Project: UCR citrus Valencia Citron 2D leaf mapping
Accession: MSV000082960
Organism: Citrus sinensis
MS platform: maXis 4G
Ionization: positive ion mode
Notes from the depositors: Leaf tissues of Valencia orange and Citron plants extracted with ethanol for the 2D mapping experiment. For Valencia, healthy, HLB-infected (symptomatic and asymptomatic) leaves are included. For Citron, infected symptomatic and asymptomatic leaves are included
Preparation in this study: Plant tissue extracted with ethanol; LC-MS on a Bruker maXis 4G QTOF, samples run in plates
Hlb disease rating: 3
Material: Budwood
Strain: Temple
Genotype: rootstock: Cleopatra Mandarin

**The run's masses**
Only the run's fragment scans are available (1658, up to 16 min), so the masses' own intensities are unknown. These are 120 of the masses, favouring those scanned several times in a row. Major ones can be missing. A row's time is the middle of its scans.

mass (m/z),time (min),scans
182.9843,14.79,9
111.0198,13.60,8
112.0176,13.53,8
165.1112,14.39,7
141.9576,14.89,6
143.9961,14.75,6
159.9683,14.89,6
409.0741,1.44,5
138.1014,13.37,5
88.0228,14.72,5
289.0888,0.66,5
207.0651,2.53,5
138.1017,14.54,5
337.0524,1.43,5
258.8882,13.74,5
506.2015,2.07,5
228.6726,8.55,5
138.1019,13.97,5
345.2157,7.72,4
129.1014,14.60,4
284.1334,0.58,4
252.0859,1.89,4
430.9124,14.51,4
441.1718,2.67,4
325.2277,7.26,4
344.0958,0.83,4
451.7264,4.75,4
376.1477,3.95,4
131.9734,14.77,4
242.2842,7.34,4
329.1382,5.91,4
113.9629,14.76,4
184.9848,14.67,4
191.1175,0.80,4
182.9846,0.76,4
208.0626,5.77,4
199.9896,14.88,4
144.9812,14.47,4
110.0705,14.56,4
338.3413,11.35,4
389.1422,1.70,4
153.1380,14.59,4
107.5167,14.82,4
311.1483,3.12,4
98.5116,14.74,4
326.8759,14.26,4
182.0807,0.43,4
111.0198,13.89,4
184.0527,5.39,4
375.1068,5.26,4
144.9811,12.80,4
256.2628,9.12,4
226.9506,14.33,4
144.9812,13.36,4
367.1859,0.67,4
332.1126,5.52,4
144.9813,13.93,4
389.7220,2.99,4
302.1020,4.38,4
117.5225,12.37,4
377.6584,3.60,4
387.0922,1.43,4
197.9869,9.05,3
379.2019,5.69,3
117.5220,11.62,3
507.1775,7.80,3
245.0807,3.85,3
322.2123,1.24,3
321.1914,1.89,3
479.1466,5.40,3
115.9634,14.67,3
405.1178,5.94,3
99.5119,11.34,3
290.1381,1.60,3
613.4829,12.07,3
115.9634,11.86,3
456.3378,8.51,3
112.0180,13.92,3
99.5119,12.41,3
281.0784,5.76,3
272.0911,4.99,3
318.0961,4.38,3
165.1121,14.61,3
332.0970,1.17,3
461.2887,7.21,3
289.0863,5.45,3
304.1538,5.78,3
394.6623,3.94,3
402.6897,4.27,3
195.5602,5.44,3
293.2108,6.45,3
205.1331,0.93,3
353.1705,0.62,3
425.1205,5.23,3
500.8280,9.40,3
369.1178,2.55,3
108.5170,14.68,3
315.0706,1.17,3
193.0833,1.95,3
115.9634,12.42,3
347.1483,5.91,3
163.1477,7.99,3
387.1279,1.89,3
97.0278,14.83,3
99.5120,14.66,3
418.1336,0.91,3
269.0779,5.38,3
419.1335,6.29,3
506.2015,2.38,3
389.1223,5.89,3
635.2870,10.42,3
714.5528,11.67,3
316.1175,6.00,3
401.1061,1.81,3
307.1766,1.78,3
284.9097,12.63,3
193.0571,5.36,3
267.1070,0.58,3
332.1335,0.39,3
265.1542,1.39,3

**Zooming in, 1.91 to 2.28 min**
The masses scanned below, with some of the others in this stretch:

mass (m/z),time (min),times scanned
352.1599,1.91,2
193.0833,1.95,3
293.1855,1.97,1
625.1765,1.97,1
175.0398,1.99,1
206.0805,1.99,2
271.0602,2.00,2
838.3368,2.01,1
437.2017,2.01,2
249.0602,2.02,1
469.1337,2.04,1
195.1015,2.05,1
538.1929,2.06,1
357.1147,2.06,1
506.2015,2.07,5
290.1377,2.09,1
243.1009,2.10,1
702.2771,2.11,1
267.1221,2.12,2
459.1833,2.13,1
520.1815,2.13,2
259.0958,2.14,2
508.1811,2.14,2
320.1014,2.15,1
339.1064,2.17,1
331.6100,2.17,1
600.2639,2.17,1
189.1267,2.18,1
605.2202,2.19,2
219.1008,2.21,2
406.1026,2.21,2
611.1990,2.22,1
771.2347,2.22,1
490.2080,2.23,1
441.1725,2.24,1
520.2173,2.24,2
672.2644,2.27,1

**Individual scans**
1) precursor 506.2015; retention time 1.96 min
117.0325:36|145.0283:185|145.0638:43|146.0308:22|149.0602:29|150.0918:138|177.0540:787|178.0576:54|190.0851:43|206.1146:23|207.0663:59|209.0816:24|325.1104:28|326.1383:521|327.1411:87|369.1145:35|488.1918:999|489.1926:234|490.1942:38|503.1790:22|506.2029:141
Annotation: Ion C25H32NO10+, likely [M+H]+ of C25H31NO10; structure open.
Annotated peaks: 145.0283 = C9H5O2+; 145.0638 = C10H9O+; 150.0918 = C9H12NO+; 177.0540 = C10H9O3+; 190.0851 = C11H12NO2+; 207.0663 = C11H11O4+; 326.1383 = C19H20NO4+; 488.1918 = C25H30NO9+ loss of H2O; 506.2029 = C25H32NO10+ precursor

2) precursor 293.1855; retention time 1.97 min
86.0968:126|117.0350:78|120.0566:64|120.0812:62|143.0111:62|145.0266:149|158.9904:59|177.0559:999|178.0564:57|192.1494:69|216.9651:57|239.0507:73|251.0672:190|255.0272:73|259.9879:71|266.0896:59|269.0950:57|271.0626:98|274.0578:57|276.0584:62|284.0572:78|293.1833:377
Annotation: Tentative composition C16H25N2O3+.

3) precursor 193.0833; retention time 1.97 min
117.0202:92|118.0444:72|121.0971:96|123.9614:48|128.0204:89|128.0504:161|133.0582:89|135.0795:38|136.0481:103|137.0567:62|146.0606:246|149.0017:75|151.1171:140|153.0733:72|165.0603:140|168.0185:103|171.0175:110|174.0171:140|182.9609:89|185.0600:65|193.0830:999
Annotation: Ion formula C9H14NaO3+; adduct and structure open. Another ion of the same compound would help confirm this.

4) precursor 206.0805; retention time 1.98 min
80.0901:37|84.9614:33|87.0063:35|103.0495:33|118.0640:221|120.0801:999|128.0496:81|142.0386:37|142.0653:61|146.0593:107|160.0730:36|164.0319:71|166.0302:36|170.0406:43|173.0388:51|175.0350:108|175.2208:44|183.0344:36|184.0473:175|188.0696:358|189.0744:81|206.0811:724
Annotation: Ion formula C11H12NO3+; adduct and structure open. May be an in-source fragment.
Annotated peaks: 118.0640 = C8H8N+ loss of C3H4O3; 120.0801 = C8H10N+ loss of C3H2O3; 128.0496 = C9H6N+ loss of C2H6O3; 142.0653 = C10H8N+ loss of CH2O2 + H2O; 146.0593 = C9H8NO+ loss of C2H4O2; 188.0696 = C11H10NO2+ loss of H2O; 206.0811 = C11H12NO3+ precursor

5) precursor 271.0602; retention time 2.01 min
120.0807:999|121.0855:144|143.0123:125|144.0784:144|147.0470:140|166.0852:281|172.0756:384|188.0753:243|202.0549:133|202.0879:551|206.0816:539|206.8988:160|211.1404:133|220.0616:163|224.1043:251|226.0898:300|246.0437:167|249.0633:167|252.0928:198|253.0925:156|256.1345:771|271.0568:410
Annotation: Low-mass fragments fit 120.0807 C8H10N+.

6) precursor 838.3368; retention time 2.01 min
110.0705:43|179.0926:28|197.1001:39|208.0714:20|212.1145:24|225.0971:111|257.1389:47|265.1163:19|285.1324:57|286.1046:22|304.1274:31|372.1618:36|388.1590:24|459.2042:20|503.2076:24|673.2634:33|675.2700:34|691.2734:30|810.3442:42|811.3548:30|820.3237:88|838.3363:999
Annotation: Mass differences fit H2O to 820.3237, CO to 810.3442.

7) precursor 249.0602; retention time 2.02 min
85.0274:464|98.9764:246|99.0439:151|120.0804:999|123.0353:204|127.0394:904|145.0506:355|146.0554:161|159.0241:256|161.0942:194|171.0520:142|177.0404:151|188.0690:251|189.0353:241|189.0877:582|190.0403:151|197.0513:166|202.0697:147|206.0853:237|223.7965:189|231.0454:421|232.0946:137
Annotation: Unknown.

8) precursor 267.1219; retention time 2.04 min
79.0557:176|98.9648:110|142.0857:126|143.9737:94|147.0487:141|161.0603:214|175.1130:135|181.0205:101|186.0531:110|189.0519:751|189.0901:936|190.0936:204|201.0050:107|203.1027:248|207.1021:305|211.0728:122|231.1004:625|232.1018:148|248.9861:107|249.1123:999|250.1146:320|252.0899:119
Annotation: Ion C14H19O5+, likely [M+H]+ of C14H18O5; structure open.
Annotated peaks: 161.0603 = C10H9O2+; 189.0901 = C12H13O2+ loss of C2H6O3; 207.1021 = C12H15O3+ loss of C2H4O2; 231.1004 = C14H15O3+ loss of 2 H2O; 249.1123 = C14H17O4+ loss of H2O

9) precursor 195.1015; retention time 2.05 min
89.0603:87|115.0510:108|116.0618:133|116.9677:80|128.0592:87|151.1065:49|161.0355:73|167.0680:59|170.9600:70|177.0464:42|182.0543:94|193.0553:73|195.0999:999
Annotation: Tentative composition C11H15O3+.

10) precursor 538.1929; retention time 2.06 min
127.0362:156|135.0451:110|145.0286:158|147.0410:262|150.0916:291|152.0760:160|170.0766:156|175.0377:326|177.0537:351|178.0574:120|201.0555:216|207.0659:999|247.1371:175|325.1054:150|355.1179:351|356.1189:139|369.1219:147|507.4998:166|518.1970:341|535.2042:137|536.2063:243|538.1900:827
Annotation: Tentative composition C25H32NO12+.
Annotated peaks: 135.0451 = C8H7O2+; 145.0286 = C9H5O2+; 150.0916 = C9H12NO+; 175.0377 = C10H7O3+; 177.0537 = C10H9O3+; 201.0555 = C12H9O3+; 207.0659 = C11H11O4+; 325.1054 = C19H17O5+; 355.1179 = C20H19O6+; 538.1900 = C25H32NO12+ precursor

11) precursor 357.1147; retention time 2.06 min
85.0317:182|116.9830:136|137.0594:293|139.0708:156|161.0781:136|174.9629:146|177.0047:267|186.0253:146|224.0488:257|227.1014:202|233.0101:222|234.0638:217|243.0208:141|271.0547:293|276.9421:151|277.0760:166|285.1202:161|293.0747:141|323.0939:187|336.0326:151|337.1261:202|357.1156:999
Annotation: Ion formula C14H22NaO9+; adduct and structure open. A better scan would help confirm this.

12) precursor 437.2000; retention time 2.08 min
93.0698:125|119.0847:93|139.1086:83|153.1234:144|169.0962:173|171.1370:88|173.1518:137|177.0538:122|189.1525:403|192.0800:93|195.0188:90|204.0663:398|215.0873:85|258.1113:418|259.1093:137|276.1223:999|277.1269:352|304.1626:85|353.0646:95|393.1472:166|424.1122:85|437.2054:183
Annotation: Low-mass fragments fit 93.0698 C7H9+.

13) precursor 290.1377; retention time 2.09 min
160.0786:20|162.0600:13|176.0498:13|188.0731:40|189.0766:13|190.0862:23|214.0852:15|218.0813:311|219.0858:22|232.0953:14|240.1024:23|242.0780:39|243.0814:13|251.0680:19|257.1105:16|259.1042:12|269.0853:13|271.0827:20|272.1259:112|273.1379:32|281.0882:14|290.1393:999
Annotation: Ion C16H20NO4+, likely [M+H]+ of C16H19NO4; structure open. A better scan would help confirm this.
Candidates for C16H19NO4 [M+H]+, with the chance of each: COc1cccc2c(=O)c3c(n(C)c12)OC(C)(C)C(O)C3 0.10; Balfourodine, COc1cccc2c(=O)c3c(n(C)c12)OC(C(C)(C)O)C3 0.06; COc1ccc2c(c1)c1c(c(=O)n2C)CC(C(C)(C)O)O1 0.03; something else 0.81
Annotated peaks: 190.0862 = C11H12NO2+; 214.0852 = C13H12NO2+ loss of C3H8O2; 218.0813 = C12H12NO3+ loss of C4H8O; 232.0953 = C13H14NO3+ loss of C3H6O; 240.1024 = C15H14NO2+; 272.1259 = C16H18NO3+ loss of H2O; 290.1393 = C16H20NO4+ precursor

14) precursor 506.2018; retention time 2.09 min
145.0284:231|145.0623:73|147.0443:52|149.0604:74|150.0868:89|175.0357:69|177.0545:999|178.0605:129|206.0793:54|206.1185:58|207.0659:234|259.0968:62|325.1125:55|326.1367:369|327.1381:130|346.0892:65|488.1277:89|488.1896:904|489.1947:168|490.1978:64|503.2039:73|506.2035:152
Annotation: Ion C25H32NO10+, likely [M+H]+ of C25H31NO10; structure open.
Annotated peaks: 145.0284 = C9H5O2+; 147.0443 = C9H7O2+; 149.0604 = C9H9O2+; 177.0545 = C10H9O3+; 206.0793 = C11H12NO3+; 206.1185 = C12H16NO2+; 207.0659 = C11H11O4+; 259.0968 = C15H15O4+; 325.1125 = C12H21O10+; 326.1367 = C19H20NO4+; 346.0892 = C17H16NO7+; 488.1896 = C25H30NO9+ loss of H2O; 506.2035 = C25H32NO10+ precursor

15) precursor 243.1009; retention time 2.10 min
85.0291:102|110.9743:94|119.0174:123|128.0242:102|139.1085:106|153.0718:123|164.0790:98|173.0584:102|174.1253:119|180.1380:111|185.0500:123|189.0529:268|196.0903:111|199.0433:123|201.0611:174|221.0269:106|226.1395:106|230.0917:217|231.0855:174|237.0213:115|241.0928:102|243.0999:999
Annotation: Tentative composition C15H15O3+. A better scan would help confirm this.

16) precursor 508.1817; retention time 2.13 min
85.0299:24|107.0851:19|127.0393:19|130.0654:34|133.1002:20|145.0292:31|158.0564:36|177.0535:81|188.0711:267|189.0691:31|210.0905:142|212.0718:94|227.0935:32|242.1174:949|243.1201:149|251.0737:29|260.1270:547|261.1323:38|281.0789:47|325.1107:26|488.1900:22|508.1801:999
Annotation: Ion C24H30NO11+, likely [M+H]+ of C24H29NO11; structure open. Likely class: Quinolines and derivatives.
Annotated peaks: 177.0535 = C10H9O3+; 188.0711 = C11H10NO2+; 210.0905 = C14H12NO+; 212.0718 = C13H10NO2+; 242.1174 = C15H16NO2+; 260.1270 = C15H18NO3+; 281.0789 = C17H13O4+; 508.1801 = C24H30NO11+ precursor

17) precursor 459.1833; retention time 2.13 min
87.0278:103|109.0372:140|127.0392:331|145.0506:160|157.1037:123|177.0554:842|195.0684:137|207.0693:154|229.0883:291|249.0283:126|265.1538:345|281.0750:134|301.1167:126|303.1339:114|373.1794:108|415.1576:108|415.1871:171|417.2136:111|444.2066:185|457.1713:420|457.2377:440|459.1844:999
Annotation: Tentative composition C18H31N6O4S2+. Another ion of the same compound would help confirm this.
Annotated peaks: 127.0392 = C6H7O3+; 145.0506 = C7H5N4+; 157.1037 = C9H17S+; 265.1538 = C14H21N2O3+; 301.1167 = C12H21N4OS2+; 415.1576 = C16H27N6O3S2+ loss of C2H4O; 459.1844 = C18H31N6O4S2+ precursor

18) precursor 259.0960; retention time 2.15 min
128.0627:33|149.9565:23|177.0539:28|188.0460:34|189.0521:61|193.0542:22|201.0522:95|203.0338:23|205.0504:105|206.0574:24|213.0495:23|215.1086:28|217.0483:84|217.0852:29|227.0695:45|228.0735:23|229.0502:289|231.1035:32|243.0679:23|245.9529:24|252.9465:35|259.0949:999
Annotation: Ion formula C15H15O4+; adduct and structure open. May be an in-source fragment.
Annotated peaks: 177.0539 = C10H9O3+ loss of C5H6O; 201.0522 = C12H9O3+ loss of C3H6O; 203.0338 = C11H7O4+ loss of C4H8; 205.0504 = C11H9O4+ loss of C4H6; 217.0483 = C12H9O4+ loss of C3H6; 217.0852 = C13H13O3+ loss of C2H2O; 227.0695 = C14H11O3+ loss of CH4O; 229.0502 = C13H9O4+ loss of C2H6; 259.0949 = C15H15O4+ precursor

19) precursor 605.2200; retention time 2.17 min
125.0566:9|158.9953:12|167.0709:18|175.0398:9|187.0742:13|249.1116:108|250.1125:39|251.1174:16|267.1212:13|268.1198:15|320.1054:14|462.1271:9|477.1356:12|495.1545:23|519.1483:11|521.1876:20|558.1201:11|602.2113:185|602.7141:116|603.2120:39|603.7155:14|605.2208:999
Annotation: Ion formula C28H38NaO13+; adduct and structure open.

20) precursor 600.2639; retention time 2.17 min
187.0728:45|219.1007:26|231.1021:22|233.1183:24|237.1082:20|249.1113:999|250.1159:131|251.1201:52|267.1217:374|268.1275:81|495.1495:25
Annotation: Lyoniresinol 9'-glucoside, C28H38O13, [M+NH4]+, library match (level 2). SMILES COc1cc(C2c3c(cc(OC)c(O)c3OC)CC(CO)C2COC2OC(CO)C(O)C(O)C2O)cc(OC)c1O Ambiguous: COc1cc(C2c3cc(OC)c(OC4OC(CO)C(O)C(O)C4O)c(OC)c3CC(CO)C2CO)cc(OC)c1O fits too.
Annotated peaks: 219.1007 = C13H15O3+; 231.1021 = C14H15O3+; 233.1183 = C14H17O3+; 249.1113 = C14H17O4+; 267.1217 = C14H19O5+

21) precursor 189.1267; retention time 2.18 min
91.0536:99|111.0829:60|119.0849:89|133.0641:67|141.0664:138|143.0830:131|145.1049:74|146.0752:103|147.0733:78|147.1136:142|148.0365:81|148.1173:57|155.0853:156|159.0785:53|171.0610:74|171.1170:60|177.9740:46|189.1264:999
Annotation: Ion formula C13H17O+; adduct and structure open. A better scan would help confirm this.

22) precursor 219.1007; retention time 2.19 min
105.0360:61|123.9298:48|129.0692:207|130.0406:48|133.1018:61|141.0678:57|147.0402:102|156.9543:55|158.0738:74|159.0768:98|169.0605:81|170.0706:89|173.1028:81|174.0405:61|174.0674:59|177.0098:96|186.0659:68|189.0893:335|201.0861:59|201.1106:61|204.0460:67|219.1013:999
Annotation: Tentative composition C13H15O3+.

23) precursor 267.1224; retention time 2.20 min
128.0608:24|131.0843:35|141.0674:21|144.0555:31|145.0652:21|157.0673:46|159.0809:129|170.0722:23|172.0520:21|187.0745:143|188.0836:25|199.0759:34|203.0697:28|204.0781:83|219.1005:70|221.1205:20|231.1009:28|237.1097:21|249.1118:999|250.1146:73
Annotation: Ion formula C14H19O5+; adduct and structure open.
Annotated peaks: 159.0809 = C11H11O+; 187.0745 = C12H11O2+; 219.1005 = C13H15O3+ loss of CH4O2; 249.1118 = C14H17O4+ loss of H2O

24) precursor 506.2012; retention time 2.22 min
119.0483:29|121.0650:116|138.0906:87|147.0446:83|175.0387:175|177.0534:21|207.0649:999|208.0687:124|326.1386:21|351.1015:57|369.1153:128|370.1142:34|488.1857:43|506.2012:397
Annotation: Ion formula C25H32NO10+; adduct and structure open.
Annotated peaks: 121.0650 = C8H9O+; 138.0906 = C8H12NO+; 147.0446 = C9H7O2+; 175.0387 = C10H7O3+; 207.0649 = C11H11O4+; 369.1153 = C17H21O9+; 488.1857 = C25H30NO9+ loss of H2O; 506.2012 = C25H32NO10+ precursor

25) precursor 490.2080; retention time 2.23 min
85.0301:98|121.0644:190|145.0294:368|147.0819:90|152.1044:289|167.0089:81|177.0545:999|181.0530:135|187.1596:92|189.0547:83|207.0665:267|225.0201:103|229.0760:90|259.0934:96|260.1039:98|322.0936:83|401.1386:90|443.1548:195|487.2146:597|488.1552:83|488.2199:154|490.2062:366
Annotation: Ion C25H32NO9+, likely [M+H]+ of C25H31NO9; structure open. A better scan would help confirm this.
Candidates for C25H31NO9 [M+H]+, with the chance of each: CNCCc1ccc(OC2OC(COC(=O)C=Cc3ccc(O)c(OC)c3)C(O)C(O)C2O)cc1 (in silico) 0.18; something else 0.82
Annotated peaks: 121.0644 = C8H9O+; 145.0294 = C9H5O2+; 177.0545 = C10H9O3+; 189.0547 = C11H9O3+; 259.0934 = C15H15O4+; 322.0936 = C15H16NO7+; 401.1386 = C25H21O5+; 490.2062 = C25H32NO9+ precursor

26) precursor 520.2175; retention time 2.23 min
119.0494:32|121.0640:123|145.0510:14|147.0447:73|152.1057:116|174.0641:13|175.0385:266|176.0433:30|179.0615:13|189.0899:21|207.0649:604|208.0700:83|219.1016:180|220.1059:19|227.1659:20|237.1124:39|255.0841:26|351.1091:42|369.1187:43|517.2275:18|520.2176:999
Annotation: Ion C26H34NO10+, likely [M+H]+ of C26H33NO10; structure open.
Candidates for C26H33NO10 [M+H]+, with the chance of each: CNCCc1ccc(OC2OC(COC(=O)C=Cc3cc(OC)c(O)c(OC)c3)C(O)C(O)C2O)cc1 (in silico) 0.21; something else 0.79
Annotated peaks: 119.0494 = C8H7O+; 121.0640 = C8H9O+; 147.0447 = C9H7O2+; 152.1057 = C9H14NO+; 175.0385 = C10H7O3+; 207.0649 = C11H11O4+; 219.1016 = C13H15O3+; 237.1124 = C13H17O4+; 255.0841 = C12H15O6+; 351.1091 = C17H19O8+; 369.1187 = C17H21O9+; 520.2176 = C26H34NO10+ precursor

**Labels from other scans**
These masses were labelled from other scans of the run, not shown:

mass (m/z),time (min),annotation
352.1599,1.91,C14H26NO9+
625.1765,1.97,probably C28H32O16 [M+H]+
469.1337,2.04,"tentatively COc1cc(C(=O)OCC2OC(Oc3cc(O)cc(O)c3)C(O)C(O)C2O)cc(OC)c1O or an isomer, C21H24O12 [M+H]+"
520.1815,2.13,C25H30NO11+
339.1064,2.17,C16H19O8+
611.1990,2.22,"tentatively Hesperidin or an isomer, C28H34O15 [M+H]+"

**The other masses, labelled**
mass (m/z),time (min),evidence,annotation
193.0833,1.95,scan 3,probably C9H14NaO3+
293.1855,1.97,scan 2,tentatively C16H25N2O3+
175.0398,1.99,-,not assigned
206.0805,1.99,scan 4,C11H12NO3+
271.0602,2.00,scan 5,not assigned
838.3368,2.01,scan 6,not assigned
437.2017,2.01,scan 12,not assigned
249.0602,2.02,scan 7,not assigned
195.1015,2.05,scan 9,tentatively C11H15O3+
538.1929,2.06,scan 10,tentatively C25H32NO12+
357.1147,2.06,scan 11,probably C14H22NaO9+
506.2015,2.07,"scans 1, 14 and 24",probably C25H31NO10 [M+H]+
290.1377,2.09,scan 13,probably C16H19NO4 [M+H]+
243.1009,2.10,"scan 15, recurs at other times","tentatively C15H15O3+ (perhaps background, or a peak's tail)"
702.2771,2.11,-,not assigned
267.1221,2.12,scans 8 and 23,probably C14H18O5 [M+H]+
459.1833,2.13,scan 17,tentatively C18H31N6O4S2+
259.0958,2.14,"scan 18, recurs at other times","C15H15O4+ (perhaps background, or a peak's tail)"
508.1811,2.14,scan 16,probably C24H29NO11 [M+H]+
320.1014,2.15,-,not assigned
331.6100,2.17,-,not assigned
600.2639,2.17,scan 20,"putatively Lyoniresinol 9'-glucoside or an isomer, C28H38O13 [M+NH4]+"
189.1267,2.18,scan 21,probably C13H17O+
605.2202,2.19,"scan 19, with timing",probably [M+Na]+ of the molecule that gives 600.2639 (putatively Lyoniresinol 9'-glucoside or an isomer)
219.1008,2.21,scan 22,tentatively C13H15O3+
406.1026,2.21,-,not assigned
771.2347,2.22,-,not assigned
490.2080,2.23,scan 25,probably C25H31NO9 [M+H]+
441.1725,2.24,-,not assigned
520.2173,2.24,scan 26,probably C26H33NO10 [M+H]+
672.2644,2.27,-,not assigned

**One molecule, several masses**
- At 2.17 min, 2 masses probably come from one molecule, putatively Lyoniresinol 9'-glucoside or an isomer (C28H38O13): 600.2639 [M+NH4]+ and 605.2202 [M+Na]+.